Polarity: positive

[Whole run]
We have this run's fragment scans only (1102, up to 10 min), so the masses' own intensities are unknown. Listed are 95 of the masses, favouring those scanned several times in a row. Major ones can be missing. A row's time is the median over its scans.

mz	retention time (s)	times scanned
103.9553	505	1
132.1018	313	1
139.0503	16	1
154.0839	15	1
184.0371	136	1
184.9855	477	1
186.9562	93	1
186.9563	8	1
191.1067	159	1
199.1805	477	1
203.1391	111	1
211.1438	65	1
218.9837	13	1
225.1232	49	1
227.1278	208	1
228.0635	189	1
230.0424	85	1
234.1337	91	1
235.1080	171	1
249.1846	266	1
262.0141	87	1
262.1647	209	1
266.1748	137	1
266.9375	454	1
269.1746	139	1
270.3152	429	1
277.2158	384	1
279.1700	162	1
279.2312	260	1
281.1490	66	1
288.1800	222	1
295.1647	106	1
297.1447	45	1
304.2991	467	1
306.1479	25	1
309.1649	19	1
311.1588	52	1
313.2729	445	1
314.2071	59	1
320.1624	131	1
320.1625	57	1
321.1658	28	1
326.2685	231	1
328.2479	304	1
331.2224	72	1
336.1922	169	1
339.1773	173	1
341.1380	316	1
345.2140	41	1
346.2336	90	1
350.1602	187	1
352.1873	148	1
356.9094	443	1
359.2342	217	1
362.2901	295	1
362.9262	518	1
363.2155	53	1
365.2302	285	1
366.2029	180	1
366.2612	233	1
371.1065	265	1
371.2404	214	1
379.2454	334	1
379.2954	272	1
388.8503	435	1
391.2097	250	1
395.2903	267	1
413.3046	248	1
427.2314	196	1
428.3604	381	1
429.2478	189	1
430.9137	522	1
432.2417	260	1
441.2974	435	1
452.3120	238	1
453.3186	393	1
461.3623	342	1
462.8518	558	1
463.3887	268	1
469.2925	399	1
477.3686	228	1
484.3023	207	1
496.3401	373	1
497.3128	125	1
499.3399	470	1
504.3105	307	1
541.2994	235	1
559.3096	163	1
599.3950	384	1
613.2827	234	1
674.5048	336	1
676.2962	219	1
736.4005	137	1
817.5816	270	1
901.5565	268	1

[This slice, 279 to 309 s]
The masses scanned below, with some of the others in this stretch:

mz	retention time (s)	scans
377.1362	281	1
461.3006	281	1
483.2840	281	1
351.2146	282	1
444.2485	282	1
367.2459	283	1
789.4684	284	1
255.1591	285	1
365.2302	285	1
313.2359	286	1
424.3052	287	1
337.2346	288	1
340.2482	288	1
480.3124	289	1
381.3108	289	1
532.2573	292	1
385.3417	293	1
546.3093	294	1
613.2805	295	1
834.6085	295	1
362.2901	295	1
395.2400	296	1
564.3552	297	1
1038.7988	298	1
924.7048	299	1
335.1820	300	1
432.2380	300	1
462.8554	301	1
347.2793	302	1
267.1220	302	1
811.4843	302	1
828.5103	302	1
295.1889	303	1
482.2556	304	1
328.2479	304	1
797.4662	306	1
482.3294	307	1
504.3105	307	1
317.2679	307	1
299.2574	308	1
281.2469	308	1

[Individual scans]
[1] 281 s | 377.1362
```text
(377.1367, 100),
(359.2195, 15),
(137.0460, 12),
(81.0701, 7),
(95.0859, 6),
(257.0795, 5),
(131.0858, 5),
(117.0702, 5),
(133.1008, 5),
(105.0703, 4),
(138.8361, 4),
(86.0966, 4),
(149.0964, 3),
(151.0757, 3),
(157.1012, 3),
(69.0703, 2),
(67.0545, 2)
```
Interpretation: Low-mass fragments fit 137.0460 C5H5N4O+, 131.0858 C10H11+, 117.0702 C9H9+, 95.0859 C7H11+, 81.0701 C6H9+. No formula scored well. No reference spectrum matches.

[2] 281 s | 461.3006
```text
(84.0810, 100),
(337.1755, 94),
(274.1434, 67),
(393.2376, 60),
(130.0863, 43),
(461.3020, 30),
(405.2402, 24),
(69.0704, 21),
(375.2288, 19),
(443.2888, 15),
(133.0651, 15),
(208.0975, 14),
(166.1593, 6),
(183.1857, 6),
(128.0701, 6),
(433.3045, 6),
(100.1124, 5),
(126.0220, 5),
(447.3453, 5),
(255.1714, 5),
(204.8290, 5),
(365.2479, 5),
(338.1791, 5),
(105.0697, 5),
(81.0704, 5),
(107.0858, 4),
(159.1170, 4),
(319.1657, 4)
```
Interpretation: Mass differences fit C4H8 to 405.2402, C5H8 to 393.2376. Ion C26H41N2O5+, likely [M+H]+ of C26H40N2O5; structure open.

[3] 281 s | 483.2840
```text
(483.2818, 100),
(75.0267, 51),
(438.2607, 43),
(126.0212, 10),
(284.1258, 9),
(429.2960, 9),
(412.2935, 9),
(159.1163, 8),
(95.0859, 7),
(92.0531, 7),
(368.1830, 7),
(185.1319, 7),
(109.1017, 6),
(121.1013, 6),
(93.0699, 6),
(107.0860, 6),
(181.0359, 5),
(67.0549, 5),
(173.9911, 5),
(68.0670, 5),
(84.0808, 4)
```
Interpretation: Comes out with scan 2, and together they fit one molecule, C26H40N2O5, as [M+H]+ there and [M+Na]+ here. That would make the ion C26H40N2NaO5+.

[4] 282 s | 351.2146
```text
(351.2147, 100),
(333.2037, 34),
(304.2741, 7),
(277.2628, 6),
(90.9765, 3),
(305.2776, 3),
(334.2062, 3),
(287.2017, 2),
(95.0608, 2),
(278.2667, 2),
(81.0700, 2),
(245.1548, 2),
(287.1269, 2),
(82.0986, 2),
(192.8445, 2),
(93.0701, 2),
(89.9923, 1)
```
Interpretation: Mass differences fit H2O to 333.2037. Tentative composition C18H32NaO5+.

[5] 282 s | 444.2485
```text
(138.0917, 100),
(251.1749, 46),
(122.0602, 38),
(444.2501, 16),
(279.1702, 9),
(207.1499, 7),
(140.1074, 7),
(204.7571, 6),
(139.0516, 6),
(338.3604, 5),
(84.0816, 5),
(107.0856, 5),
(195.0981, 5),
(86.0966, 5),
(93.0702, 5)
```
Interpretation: Tentative formulas, best first: C24H34N3O5+ 0.54. The first would be C24H33N3O5 as [M+H]+. Assuming C24H34N3O5+: assigned ions: 251.1749 C14H23N2O2+, 138.0917 C8H12NO+. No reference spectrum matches.

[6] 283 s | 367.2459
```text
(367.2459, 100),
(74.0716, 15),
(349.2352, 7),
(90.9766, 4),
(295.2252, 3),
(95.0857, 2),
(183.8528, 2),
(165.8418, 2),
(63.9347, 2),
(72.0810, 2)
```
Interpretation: Mass differences fit H2O to 349.2352. Low-mass fragments fit 95.0857 C7H11+, 74.0716 C2H8N3+, 72.0810 C4H10N+. Tentative formulas, best first: C17H31N6O3+ 0.42. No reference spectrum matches.

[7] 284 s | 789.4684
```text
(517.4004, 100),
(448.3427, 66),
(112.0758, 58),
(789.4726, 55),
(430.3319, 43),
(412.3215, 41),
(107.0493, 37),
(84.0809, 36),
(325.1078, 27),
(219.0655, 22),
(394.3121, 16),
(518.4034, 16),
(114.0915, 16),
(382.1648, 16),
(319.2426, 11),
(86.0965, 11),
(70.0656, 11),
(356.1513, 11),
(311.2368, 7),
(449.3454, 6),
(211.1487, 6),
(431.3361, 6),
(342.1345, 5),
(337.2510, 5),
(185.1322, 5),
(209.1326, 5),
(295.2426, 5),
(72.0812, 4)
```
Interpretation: Low-mass fragments fit 114.0915 C6H12NO+, 112.0758 C6H10NO+, 107.0493 C7H7O+, 86.0965 C5H12N+, 84.0809 C5H10N+. Possible markers: 84.0809 (lysine or pipecolate immonium). No formula scored well. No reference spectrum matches.

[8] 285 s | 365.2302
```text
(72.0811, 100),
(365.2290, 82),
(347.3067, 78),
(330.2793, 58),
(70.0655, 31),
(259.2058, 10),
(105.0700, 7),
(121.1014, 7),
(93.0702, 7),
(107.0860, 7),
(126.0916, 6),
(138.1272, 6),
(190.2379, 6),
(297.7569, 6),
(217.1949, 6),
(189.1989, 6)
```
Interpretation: Low-mass fragments fit 121.1014 C9H13+, 105.0700 C8H9+, 93.0702 C7H9+, 72.0811 C4H10N+, 70.0655 C4H8N+. Possible markers: 70.0655 (proline immonium). No formula scored well. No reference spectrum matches.

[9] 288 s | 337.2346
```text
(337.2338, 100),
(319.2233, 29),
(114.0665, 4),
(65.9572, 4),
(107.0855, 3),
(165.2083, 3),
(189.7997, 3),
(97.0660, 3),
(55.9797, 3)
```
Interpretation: Mass differences fit H2O to 319.2233. Ion C18H34NaO4+, likely [M+Na]+ of C18H34O4; structure open. A better scan would help confirm this.

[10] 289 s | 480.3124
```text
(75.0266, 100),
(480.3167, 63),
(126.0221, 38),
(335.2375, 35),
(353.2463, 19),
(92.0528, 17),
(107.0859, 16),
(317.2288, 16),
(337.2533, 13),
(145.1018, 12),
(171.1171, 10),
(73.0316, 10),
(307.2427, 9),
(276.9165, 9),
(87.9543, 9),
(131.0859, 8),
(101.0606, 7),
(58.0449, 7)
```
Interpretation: Ion C27H46NO4S+, likely [M+H]+ of C27H45NO4S; structure open. Likely class: Steroids and steroid derivatives.
Chance of each structure for C27H45NO4S [M+H]+:
CSCCNC(=O)CCC(C)C1CCC2C3C(O)CC4CC(O)CCC4(C)C3CC(=O)C12C (in silico), p=22%
something else, p=78%

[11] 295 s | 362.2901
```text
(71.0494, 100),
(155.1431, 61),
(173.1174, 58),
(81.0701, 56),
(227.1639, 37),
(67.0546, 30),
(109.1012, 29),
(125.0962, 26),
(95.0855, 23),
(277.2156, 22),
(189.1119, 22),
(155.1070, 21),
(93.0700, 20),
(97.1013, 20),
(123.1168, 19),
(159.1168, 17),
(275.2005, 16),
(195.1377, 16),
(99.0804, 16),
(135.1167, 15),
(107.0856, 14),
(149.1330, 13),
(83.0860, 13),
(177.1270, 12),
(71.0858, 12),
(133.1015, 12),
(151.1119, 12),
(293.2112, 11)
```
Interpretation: Assigned ions: 173.1174 C9H17O3+, 155.1431 C10H19O+, 109.1012 C8H13+, 81.0701 C6H9+, 71.0494 C4H7O+, 67.0546 C5H7+. Tentatively the lipid FA 19:1;O3 (C19H36O5, [M+NH4]+).

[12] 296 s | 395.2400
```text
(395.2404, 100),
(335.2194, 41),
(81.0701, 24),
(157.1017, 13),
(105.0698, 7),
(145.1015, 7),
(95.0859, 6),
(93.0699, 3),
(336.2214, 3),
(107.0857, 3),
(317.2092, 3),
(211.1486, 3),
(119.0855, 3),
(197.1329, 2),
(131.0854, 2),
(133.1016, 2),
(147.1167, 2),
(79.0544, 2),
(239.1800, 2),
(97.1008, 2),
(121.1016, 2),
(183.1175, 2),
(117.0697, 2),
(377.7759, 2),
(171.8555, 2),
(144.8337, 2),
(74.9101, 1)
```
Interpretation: Mass differences fit C2H4O2 to 335.2194. Ion C20H36NaO6+, likely [M+Na]+ of C20H36O6; structure open.

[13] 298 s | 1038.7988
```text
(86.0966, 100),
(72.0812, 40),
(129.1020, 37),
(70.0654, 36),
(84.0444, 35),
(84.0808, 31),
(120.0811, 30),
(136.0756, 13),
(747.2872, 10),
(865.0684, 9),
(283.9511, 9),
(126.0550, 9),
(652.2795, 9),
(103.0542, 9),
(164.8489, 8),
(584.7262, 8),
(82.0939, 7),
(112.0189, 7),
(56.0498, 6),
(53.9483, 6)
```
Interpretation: Low-mass fragments fit 86.0966 C5H12N+, 84.0808 C5H10N+, 84.0444 C4H6NO+, 72.0812 C4H10N+, 70.0654 C4H8N+. Possible markers: 86.0966 (leucine or isoleucine immonium), 84.0808 (lysine or pipecolate immonium), 84.0444 (glutamate or glutamine fragment). No formula scored well. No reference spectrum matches.

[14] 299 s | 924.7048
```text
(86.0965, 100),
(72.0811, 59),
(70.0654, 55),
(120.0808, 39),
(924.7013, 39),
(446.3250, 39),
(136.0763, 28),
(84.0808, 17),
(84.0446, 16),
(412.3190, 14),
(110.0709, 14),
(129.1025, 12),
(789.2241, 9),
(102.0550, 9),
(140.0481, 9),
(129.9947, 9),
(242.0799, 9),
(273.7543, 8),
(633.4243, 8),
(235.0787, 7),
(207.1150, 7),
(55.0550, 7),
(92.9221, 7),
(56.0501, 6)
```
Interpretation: Low-mass fragments fit 136.0763 C8H10NO+, 120.0808 C8H10N+, 86.0965 C5H12N+, 72.0811 C4H10N+, 70.0654 C4H8N+. Possible markers: 136.0763 (tyrosine immonium), 120.0808 (phenylalanine immonium), 86.0965 (leucine or isoleucine immonium). No formula scored well. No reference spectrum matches.

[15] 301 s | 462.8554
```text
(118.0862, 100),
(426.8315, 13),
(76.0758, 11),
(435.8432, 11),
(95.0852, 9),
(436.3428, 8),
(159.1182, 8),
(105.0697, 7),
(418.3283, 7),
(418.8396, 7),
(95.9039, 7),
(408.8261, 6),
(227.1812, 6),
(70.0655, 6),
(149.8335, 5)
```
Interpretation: Low-mass fragments fit 118.0862 C5H12NO2+, 105.0697 C8H9+, 95.0852 C7H11+, 76.0758 C3H10NO+, 70.0655 C4H8N+. No formula scored well. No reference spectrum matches.

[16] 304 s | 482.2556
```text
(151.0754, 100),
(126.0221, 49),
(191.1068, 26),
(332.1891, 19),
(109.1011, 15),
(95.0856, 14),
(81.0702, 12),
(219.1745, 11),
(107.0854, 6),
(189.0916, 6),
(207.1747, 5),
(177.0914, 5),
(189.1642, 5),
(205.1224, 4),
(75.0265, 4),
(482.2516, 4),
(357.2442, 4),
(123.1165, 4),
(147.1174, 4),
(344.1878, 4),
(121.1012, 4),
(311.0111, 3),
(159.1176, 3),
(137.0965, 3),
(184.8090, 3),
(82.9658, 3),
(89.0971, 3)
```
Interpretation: Assigned product ions: 151.0754 C9H11O2+, 126.0221 C2H8NO3S+. Ion C25H40NO6S+, likely [M+H]+ of C25H39NO6S; structure open.
Chance of each structure for C25H39NO6S [M+H]+:
CC(=CCCC1(C)CCc2cc(O)c(C)c(C)c2O1)CCCC(C)C(=O)NCCS(=O)(=O)O (in silico), p=15%
something else, p=85%

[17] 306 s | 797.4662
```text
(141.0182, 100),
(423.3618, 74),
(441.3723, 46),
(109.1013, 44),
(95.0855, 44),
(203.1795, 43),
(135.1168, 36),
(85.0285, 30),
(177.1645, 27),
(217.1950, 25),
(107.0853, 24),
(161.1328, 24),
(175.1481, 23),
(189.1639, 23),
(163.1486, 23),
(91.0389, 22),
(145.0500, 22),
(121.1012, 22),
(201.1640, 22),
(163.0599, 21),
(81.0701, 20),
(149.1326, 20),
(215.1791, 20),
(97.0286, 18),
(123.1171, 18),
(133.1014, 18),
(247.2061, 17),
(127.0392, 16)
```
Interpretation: Tentatively Soyasaponin III, CC1(C)CC(O)C2(C)CCC3(C)C(=CCC4C5(C)CCC(OC6OC(C(=O)O)C(O)C(O)C6OC6OC(CO)C(O)C(O)C6O)C(C)(CO)C5CCC43C)C2C1 or a related isomer (C42H68O14, [M+H]+).
Chance of each structure for C42H68O14 [M+H]+:
Soyasaponin III, CC1(C)CC(O)C2(C)CCC3(C)C(=CCC4C5(C)CCC(OC6OC(C(=O)O)C(O)C(O)C6OC6OC(CO)C(O)C(O)C6O)C(C)(CO)C5CCC43C)C2C1, p=29%
something else, p=71%

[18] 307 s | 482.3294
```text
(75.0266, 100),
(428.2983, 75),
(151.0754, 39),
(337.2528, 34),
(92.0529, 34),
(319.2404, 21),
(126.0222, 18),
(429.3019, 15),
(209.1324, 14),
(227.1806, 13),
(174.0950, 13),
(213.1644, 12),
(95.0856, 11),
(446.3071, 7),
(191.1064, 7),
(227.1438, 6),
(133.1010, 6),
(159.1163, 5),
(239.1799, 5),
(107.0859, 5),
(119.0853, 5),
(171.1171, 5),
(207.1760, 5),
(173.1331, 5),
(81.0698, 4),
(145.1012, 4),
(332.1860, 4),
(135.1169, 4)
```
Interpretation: Mass differences fit 3 H2O to 428.2983. Tentatively CSCCNC(=O)CCC(C)C1CCC2C3C(O)CC4CC(O)CCC4(C)C3CC(O)C12C or a related isomer (C27H47NO4S, [M+H]+). Likely class: Steroids and steroid derivatives.
Chance of each structure for C27H47NO4S [M+H]+:
CSCCNC(=O)CCC(C)C1CCC2C3C(O)CC4CC(O)CCC4(C)C3CC(O)C12C, p=40%
CSCCNC(=O)CCC(C)C1CCC2C3C(O)C(O)C4CC(O)CCC4(C)C3CCC12C, p=13%
something else, p=47%

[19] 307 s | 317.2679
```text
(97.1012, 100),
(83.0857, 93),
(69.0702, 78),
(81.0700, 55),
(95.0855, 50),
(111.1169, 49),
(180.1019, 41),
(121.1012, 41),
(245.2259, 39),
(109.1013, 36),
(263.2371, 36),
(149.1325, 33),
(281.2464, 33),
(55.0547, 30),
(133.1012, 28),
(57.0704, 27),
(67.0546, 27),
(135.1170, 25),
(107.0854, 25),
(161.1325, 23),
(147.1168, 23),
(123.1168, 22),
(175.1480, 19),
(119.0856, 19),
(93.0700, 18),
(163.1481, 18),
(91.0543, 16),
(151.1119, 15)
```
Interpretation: Mass differences fit 2 H2O to 281.2464, 3 H2O to 263.2371. Fragments: 97.1012 C7H13+, 83.0857 C6H11+. [M+H]+ of C18H36O4; probably 9,10-Dihydroxystearic acid, CCCCCCCCC(O)C(O)CCCCCCCC(=O)O or a near isomer. Likely class: Fatty Acyls.

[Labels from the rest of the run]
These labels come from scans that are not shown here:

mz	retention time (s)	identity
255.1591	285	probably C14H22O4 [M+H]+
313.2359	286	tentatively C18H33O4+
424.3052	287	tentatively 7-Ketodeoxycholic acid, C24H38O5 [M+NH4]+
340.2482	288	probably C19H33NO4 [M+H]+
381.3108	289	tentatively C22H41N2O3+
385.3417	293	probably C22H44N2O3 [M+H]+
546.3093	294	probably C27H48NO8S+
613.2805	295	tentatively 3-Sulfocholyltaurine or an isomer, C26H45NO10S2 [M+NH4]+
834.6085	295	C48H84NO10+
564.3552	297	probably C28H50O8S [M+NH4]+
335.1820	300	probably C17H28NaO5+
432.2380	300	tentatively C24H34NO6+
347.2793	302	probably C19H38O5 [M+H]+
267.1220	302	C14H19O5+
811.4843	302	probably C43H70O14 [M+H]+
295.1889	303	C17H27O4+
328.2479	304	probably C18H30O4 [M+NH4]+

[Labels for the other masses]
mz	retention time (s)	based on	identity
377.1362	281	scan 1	no label
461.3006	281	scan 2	probably C26H40N2O5 [M+H]+
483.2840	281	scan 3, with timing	probably [M+Na]+ of the molecule that gives 461.3006 (C26H40N2O5)
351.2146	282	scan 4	tentatively C18H32NaO5+
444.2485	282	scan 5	no label
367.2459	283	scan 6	no label
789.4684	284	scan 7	no label
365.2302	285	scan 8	no label
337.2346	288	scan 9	probably C18H34O4 [M+Na]+
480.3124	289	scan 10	probably C27H45NO4S [M+H]+
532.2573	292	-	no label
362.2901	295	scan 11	tentatively FA 19:1;O3, C19H36O5 [M+NH4]+
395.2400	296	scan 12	probably C20H36O6 [M+Na]+
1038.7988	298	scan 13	no label
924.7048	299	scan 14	no label
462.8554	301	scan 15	no label
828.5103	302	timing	probably [M+NH4]+ of the molecule that gives 811.4843 (C43H70O14)
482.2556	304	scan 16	probably C25H39NO6S [M+H]+
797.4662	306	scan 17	tentatively Soyasaponin III or an isomer, C42H68O14 [M+H]+
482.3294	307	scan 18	tentatively CSCCNC(=O)CCC(C)C1CCC2C3C(O)CC4CC(O)CCC4(C)C3CC(O)C12C or an isomer, C27H47NO4S [M+H]+
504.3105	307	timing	probably [M+Na]+ of the molecule that gives 482.3294 (C27H47NO4S)
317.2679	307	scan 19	likely 9,10-Dihydroxystearic acid or an isomer, C18H36O4 [M+H]+
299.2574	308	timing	probably [M+H-H2O]+ of the molecule that gives 317.2679 (likely 9,10-Dihydroxystearic acid or an isomer)
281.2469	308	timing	probably [M+H-2H2O]+ of the molecule that gives 317.2679 (likely 9,10-Dihydroxystearic acid or an isomer)

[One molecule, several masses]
- At 281 s, 2 masses probably come from one molecule, C26H40N2O5: 461.3006 [M+H]+ and 483.2840 [M+Na]+.
- At 302 s, 2 masses probably come from one molecule, C43H70O14: 811.4843 [M+H]+ and 828.5103 [M+NH4]+.
- At 307 s, 2 masses probably come from one molecule, tentatively CSCCNC(=O)CCC(C)C1CCC2C3C(O)CC4CC(O)CCC4(C)C3CC(O)C12C or an isomer (C27H47NO4S): 482.3294 [M+H]+ and 504.3105 [M+Na]+.
- At 307 s, 3 masses probably come from one molecule, likely 9,10-Dihydroxystearic acid or an isomer (C18H36O4): 317.2679 [M+H]+, 299.2574 [M+H-H2O]+ and 281.2469 [M+H-2H2O]+.